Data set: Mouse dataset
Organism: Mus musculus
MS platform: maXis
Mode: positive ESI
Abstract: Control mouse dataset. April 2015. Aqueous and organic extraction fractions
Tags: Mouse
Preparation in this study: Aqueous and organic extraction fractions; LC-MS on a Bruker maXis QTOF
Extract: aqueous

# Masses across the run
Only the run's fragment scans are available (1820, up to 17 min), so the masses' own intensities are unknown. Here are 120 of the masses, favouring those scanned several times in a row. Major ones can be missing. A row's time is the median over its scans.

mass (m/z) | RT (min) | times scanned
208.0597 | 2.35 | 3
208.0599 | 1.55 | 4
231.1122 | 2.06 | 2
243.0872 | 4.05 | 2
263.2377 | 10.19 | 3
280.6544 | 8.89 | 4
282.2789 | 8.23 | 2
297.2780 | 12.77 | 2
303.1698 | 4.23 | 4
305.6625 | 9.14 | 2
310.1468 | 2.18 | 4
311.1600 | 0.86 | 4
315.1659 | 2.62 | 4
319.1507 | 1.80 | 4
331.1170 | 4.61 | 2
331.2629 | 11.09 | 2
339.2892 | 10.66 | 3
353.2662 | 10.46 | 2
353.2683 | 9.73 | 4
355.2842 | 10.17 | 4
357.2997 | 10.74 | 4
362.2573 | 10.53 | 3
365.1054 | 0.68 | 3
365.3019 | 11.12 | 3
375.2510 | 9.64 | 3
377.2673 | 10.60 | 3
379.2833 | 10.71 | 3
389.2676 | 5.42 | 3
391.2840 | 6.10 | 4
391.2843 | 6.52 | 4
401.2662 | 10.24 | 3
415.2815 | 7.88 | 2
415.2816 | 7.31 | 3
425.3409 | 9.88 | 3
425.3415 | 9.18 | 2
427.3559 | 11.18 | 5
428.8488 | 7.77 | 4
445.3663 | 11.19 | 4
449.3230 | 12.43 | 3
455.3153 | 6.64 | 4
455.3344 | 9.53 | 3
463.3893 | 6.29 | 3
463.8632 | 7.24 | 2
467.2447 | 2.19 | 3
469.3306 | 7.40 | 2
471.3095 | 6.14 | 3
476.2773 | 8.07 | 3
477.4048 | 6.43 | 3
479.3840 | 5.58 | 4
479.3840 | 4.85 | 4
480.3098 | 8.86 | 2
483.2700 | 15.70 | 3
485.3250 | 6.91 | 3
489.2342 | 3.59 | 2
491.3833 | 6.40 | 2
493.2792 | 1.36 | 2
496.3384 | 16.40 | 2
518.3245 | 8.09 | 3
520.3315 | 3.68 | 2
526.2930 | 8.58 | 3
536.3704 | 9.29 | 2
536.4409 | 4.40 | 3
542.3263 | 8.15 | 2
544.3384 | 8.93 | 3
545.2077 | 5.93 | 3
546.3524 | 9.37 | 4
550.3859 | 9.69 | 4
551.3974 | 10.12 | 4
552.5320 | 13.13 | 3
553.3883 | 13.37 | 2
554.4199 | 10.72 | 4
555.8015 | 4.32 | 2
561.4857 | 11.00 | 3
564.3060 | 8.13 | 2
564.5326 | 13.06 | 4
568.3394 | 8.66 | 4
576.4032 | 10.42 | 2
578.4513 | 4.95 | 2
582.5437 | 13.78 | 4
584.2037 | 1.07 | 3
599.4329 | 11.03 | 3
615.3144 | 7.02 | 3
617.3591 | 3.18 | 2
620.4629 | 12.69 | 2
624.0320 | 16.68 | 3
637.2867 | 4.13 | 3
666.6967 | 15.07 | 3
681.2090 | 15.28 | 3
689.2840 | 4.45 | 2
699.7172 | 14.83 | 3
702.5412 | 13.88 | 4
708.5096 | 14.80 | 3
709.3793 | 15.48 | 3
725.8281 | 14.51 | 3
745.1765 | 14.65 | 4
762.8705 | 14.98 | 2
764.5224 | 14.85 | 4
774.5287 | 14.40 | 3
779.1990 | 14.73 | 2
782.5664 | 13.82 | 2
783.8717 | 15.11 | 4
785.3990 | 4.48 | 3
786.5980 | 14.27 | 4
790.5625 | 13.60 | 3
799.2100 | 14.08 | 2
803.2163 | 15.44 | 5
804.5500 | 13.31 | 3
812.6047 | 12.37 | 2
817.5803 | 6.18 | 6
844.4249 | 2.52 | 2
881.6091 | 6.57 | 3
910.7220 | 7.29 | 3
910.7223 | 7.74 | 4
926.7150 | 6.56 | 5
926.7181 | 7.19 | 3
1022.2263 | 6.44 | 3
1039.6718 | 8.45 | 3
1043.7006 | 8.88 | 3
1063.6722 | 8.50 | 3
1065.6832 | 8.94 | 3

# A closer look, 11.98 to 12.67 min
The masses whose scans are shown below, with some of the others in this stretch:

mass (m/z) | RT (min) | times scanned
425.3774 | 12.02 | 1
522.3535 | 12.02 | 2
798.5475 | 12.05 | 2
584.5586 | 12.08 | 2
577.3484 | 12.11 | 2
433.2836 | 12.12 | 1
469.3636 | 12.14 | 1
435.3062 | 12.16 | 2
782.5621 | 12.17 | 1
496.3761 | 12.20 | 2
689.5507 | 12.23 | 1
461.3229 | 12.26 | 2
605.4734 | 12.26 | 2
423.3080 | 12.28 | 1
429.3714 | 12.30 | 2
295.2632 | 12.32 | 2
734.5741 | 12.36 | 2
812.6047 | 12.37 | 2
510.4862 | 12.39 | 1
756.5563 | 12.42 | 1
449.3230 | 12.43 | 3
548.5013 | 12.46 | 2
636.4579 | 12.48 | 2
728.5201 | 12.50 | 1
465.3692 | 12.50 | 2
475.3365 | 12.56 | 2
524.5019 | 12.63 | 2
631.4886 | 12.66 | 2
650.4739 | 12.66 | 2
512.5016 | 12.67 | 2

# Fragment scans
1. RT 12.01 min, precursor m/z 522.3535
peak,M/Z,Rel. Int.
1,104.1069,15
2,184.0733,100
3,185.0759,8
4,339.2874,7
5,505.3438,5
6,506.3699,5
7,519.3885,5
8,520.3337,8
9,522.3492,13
Lipid: LPC 18:1 (C26H52NO7P, [M+H]+).
Assigned peaks:
- 522.3492 precursor
- 339.2874 C21H39O3+
- 184.0733 C5H15NO4P+
- 104.1069 C5H14NO+

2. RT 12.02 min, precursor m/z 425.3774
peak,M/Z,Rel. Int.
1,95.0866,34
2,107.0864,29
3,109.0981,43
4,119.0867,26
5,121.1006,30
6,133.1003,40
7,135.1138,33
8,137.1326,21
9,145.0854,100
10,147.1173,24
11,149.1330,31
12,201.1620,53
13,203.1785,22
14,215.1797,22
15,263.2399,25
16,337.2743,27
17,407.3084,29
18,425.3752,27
Ion formula C30H49O+; adduct and structure open. Much of the strong signal is not assigned to this ion.

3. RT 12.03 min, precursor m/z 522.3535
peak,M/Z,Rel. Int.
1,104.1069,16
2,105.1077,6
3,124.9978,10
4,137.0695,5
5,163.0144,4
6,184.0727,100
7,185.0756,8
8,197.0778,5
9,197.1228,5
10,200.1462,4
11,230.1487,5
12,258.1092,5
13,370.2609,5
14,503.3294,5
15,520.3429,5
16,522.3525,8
Level 3: LPC 18:1 | C26H52NO7P | [M+H]+.
Assigned peaks:
- 522.3525 precursor
- 258.1092 C8H21NO6P+
- 184.0727 C5H15NO4P+
- 163.0144 C5H8O4P+
- 104.1069 C5H14NO+

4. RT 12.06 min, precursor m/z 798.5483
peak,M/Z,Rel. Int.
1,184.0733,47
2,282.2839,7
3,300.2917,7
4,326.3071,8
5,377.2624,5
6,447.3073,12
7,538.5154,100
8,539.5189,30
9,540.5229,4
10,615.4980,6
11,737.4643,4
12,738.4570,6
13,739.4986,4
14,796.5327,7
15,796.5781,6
A weak lead: PI-Cer 34:0;O3, C40H80NO12P, [M+H]+. Estimated probability 0.61.
Assigned peaks:
- 615.4980 C39H67O5+
- 538.5154 C34H68NO3+
- 184.0733 C5H15NO4P+

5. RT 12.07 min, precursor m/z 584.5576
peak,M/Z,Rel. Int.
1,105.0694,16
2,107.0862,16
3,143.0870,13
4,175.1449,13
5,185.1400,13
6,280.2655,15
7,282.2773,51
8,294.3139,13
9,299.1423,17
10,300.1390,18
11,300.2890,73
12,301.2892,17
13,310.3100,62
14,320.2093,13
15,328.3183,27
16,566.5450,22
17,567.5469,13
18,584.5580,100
Ion formula C36H74NO4+; adduct and structure open. A better scan would help confirm this.

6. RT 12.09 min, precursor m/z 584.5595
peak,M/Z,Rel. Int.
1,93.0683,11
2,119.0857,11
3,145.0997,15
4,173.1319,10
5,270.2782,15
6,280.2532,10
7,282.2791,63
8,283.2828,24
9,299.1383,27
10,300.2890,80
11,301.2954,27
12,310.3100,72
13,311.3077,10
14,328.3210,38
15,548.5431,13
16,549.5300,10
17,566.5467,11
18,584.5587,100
Ion formula C36H74NO4+; adduct and structure open. Estimated probability 0.93.
Assigned peaks:
- 584.5587 precursor
- 566.5467 C36H72NO3+ (H2O lost)
- 328.3210 C20H42NO2+
- 310.3100 C20H40NO+
- 300.2890 C18H38NO2+
- 282.2791 C18H36NO+
- 270.2782 C17H36NO+
- 173.1319 C13H17+
- 145.0997 C11H13+
- 119.0857 C9H11+

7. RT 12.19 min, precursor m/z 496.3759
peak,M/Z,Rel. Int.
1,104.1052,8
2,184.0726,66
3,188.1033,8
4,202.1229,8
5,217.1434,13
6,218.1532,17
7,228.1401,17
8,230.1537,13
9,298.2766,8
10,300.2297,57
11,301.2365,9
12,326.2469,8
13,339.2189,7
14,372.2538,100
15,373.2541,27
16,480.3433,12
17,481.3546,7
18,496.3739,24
Ion formula probably C25H55NO6P+.

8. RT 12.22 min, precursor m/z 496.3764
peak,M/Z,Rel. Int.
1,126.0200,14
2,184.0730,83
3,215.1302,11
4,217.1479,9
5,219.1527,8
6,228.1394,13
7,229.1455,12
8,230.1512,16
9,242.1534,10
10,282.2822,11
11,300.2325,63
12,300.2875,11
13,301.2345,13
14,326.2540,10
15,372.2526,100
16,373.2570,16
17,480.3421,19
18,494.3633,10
Formula: undetermined. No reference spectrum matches.

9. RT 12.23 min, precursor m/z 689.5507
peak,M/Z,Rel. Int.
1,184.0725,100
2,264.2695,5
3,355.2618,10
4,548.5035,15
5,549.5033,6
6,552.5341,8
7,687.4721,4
Ranked ion formulas (unconfirmed): C38H77N2O6S+ 0.08. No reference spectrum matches.

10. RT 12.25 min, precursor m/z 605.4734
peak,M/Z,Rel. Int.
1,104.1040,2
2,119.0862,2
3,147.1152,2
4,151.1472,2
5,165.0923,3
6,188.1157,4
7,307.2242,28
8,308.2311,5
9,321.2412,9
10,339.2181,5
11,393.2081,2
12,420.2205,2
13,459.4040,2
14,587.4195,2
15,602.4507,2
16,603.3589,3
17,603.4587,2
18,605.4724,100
Low-mass fragments fit 151.1472 C11H19+. Formula: undetermined. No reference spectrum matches.

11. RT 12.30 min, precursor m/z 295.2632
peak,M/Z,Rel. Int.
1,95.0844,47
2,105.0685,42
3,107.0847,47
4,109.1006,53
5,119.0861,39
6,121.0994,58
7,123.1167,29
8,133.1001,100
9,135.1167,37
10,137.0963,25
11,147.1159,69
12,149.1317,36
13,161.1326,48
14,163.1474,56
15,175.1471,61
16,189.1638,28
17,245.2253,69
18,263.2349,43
Ion formula C19H35O2+; adduct and structure open. Estimated probability 1.00. Class: Fatty Acyls.
Assigned peaks:
- 263.2349 C18H31O+ (CH4O lost)
- 245.2253 C18H29+
- 163.1474 C12H19+
- 161.1326 C12H17+
- 149.1317 C11H17+
- 147.1159 C11H15+
- 137.0963 C9H13O+
- 135.1167 C10H15+
- 133.1001 C10H13+
- 123.1167 C9H15+
- 109.1006 C8H13+
- 107.0847 C8H11+
- 105.0685 C8H9+
- 95.0844 C7H11+

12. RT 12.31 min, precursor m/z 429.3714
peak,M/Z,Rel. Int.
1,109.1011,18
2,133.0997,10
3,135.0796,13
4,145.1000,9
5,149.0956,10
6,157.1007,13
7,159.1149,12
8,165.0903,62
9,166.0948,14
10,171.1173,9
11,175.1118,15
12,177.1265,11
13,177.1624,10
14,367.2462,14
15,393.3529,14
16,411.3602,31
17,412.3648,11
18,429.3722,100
Ion formula C29H49O2+; adduct and structure open. Estimated probability 0.95.
Assigned peaks:
- 429.3722 precursor
- 411.3602 C29H47O+ (H2O lost)
- 177.1624 C13H21+
- 177.1265 C12H17O+
- 175.1118 C12H15O+
- 165.0903 C10H13O2+
- 157.1007 C12H13+
- 149.0956 C10H13O+
- 145.1000 C11H13+
- 135.0796 C9H11O+
- 133.0997 C10H13+
- 109.1011 C8H13+

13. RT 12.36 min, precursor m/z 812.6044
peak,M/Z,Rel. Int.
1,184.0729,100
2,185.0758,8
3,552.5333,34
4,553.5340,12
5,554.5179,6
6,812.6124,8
A weak lead: PC 38:4, C46H84NO8P, [M+H]+. What was isolated is the M+2 isotope of that ion. Estimated probability 0.53.

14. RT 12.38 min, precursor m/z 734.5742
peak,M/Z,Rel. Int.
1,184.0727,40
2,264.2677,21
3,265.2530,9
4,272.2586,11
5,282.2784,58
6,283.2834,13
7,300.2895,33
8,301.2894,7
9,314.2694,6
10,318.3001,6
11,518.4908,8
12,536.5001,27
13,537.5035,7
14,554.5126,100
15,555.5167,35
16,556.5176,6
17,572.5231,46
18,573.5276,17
C40H79NO10, [M+H]+: HexCer 34:0;O4 or an isomer (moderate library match). Only the total of carbons and double bonds is known.
Assigned peaks:
- 554.5126 C34H68NO4+
- 536.5001 C34H66NO3+
- 318.3001 C18H40NO3+
- 314.2694 C18H36NO3+
- 300.2895 C18H38NO2+
- 282.2784 C18H36NO+
- 272.2586 C16H34NO2+
- 265.2530 C18H33O+
- 264.2677 C18H34N+

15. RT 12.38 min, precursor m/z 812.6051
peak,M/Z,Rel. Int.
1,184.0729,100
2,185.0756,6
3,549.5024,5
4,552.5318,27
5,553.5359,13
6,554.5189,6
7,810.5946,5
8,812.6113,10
Ion formula probably C46H85NO8P+. What was isolated is the M+2 isotope of that ion. Estimated probability 0.53.

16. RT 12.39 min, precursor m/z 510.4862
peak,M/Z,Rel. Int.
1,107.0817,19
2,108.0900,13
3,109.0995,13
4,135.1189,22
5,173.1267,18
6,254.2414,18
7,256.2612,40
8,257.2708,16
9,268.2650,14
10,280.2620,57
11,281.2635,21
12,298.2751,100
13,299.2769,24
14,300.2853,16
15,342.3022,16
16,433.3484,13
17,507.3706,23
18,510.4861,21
Ion formula probably C32H64NO3+. Much of the strong signal is not assigned to this ion.

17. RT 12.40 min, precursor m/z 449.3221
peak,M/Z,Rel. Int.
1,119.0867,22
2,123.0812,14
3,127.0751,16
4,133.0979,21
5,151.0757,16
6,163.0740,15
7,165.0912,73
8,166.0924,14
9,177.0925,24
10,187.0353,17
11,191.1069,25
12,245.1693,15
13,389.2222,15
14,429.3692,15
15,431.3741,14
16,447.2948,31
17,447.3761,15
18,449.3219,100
Low-mass fragments fit 165.0912 C10H13O2+, 151.0757 C9H11O2+, 127.0751 C7H11O2+. Formula: undetermined. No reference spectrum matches.

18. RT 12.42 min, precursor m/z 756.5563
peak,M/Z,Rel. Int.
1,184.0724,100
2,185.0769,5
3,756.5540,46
Appears at about the same time as scan 14, and the two masses fit one molecule, C40H79NO10, as [M+H]+ there and [M+Na]+ here. Without that clue: Lipid: PC 34:3 (C42H78NO8P, [M+H]+). Only the total of carbons and double bonds is known.
Assigned peaks:
- 756.5540 precursor
- 184.0724 C5H15NO4P+

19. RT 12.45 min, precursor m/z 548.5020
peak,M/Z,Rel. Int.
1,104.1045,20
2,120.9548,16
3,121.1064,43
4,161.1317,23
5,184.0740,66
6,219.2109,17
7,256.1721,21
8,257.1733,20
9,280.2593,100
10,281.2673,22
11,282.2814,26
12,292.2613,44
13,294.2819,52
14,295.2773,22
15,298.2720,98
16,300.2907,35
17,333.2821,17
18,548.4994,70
Low-mass fragments fit 161.1317 C12H17+. Formula: undetermined. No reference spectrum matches.

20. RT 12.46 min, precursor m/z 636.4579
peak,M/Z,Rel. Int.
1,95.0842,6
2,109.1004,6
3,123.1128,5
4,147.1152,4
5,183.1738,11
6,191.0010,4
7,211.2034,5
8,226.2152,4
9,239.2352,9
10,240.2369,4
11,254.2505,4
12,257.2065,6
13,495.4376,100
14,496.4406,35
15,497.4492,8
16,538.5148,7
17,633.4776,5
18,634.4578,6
Level 3: PE 28:0 | C33H66NO8P | [M+H]+.
Assigned peaks:
- 495.4376 C31H59O4+
- 239.2352 C16H31O+
- 226.2152 C14H28NO+
- 183.1738 C12H23O+
- 109.1004 C8H13+
- 95.0842 C7H11+

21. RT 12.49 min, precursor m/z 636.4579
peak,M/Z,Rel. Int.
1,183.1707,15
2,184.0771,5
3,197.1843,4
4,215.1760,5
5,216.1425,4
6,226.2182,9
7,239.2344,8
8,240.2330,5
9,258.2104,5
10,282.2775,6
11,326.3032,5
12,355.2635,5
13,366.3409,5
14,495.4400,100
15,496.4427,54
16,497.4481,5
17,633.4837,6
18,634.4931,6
Ion formula C33H67NO8P+; adduct and structure open. Estimated probability 0.98. Class: Glycerophospholipids. A better scan would help confirm this.
Assigned peaks:
- 495.4400 C31H59O4+
- 326.3032 C20H40NO2+
- 282.2775 C18H36NO+

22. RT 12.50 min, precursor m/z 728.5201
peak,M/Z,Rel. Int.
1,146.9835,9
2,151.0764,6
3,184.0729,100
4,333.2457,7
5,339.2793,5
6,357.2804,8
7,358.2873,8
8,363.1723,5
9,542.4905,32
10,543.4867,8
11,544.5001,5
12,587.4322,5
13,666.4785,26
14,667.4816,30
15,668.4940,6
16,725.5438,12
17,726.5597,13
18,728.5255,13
Ion C40H75NO8P+, likely [M+H]+ of C40H74NO8P; structure open. Estimated probability 0.79. Class: Glycerophospholipids.
Assigned peaks:
- 728.5255 precursor
- 543.4867 C33H68O3P+
- 542.4905 C36H64NO2+
- 184.0729 C5H15NO4P+
- 146.9835 C4H4O4P+

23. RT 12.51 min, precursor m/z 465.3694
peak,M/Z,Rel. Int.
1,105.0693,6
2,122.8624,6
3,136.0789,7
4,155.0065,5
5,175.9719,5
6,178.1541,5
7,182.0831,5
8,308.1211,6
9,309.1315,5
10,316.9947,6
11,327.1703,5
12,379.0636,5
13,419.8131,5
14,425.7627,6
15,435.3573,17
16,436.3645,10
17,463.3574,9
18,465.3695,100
Losses from the precursor: CH2O to 435.3573. Low-mass fragments fit 105.0693 C8H9+. Formula: undetermined. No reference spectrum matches.

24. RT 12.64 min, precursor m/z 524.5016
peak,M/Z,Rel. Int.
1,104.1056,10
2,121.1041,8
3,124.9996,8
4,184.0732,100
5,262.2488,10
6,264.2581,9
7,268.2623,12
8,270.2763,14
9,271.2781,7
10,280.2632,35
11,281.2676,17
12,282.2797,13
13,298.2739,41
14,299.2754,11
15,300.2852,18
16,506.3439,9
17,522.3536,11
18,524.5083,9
Low-mass fragments fit 104.1056 C5H14NO+. Formula: undetermined. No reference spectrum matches.

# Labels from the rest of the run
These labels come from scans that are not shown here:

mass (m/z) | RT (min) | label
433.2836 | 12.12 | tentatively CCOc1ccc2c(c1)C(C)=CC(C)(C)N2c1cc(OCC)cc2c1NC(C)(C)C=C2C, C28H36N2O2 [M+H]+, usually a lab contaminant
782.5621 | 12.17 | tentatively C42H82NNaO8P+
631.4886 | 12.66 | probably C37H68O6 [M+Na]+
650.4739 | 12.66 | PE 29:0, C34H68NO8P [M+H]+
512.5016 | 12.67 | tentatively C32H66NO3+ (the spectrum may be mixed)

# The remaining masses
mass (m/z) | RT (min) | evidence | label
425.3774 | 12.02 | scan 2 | probably C30H49O+ (the spectrum may be mixed)
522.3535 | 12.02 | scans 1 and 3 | LPC 18:1, C26H52NO7P [M+H]+
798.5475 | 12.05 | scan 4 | tentatively PI-Cer 34:0;O3, C40H80NO12P [M+H]+
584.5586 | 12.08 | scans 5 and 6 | probably C36H74NO4+
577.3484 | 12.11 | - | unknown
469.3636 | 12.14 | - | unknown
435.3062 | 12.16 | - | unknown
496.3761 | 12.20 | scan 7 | tentatively C25H55NO6P+
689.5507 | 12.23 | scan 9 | unknown
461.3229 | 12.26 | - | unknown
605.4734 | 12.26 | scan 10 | unknown
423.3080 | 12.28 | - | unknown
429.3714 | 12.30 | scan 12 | C29H49O2+
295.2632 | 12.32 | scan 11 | C19H35O2+
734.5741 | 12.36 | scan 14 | tentatively HexCer 34:0;O4 or an isomer, C40H79NO10 [M+H]+
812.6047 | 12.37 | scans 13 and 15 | perhaps an isotope peak of C46H85NO8P+
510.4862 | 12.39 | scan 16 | tentatively C32H64NO3+ (the spectrum may be mixed)
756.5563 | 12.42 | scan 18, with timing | PC 34:3, C42H78NO8P [M+H]+, though it may just be [M+Na]+ of the molecule that gives 734.5741 (tentatively HexCer 34:0;O4 or an isomer)
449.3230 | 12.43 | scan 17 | unknown
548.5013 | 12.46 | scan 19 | unknown
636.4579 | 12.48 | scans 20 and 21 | PE 28:0, C33H66NO8P [M+H]+
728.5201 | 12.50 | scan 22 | probably C40H74NO8P [M+H]+
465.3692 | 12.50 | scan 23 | unknown
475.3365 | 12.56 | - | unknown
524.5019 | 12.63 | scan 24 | unknown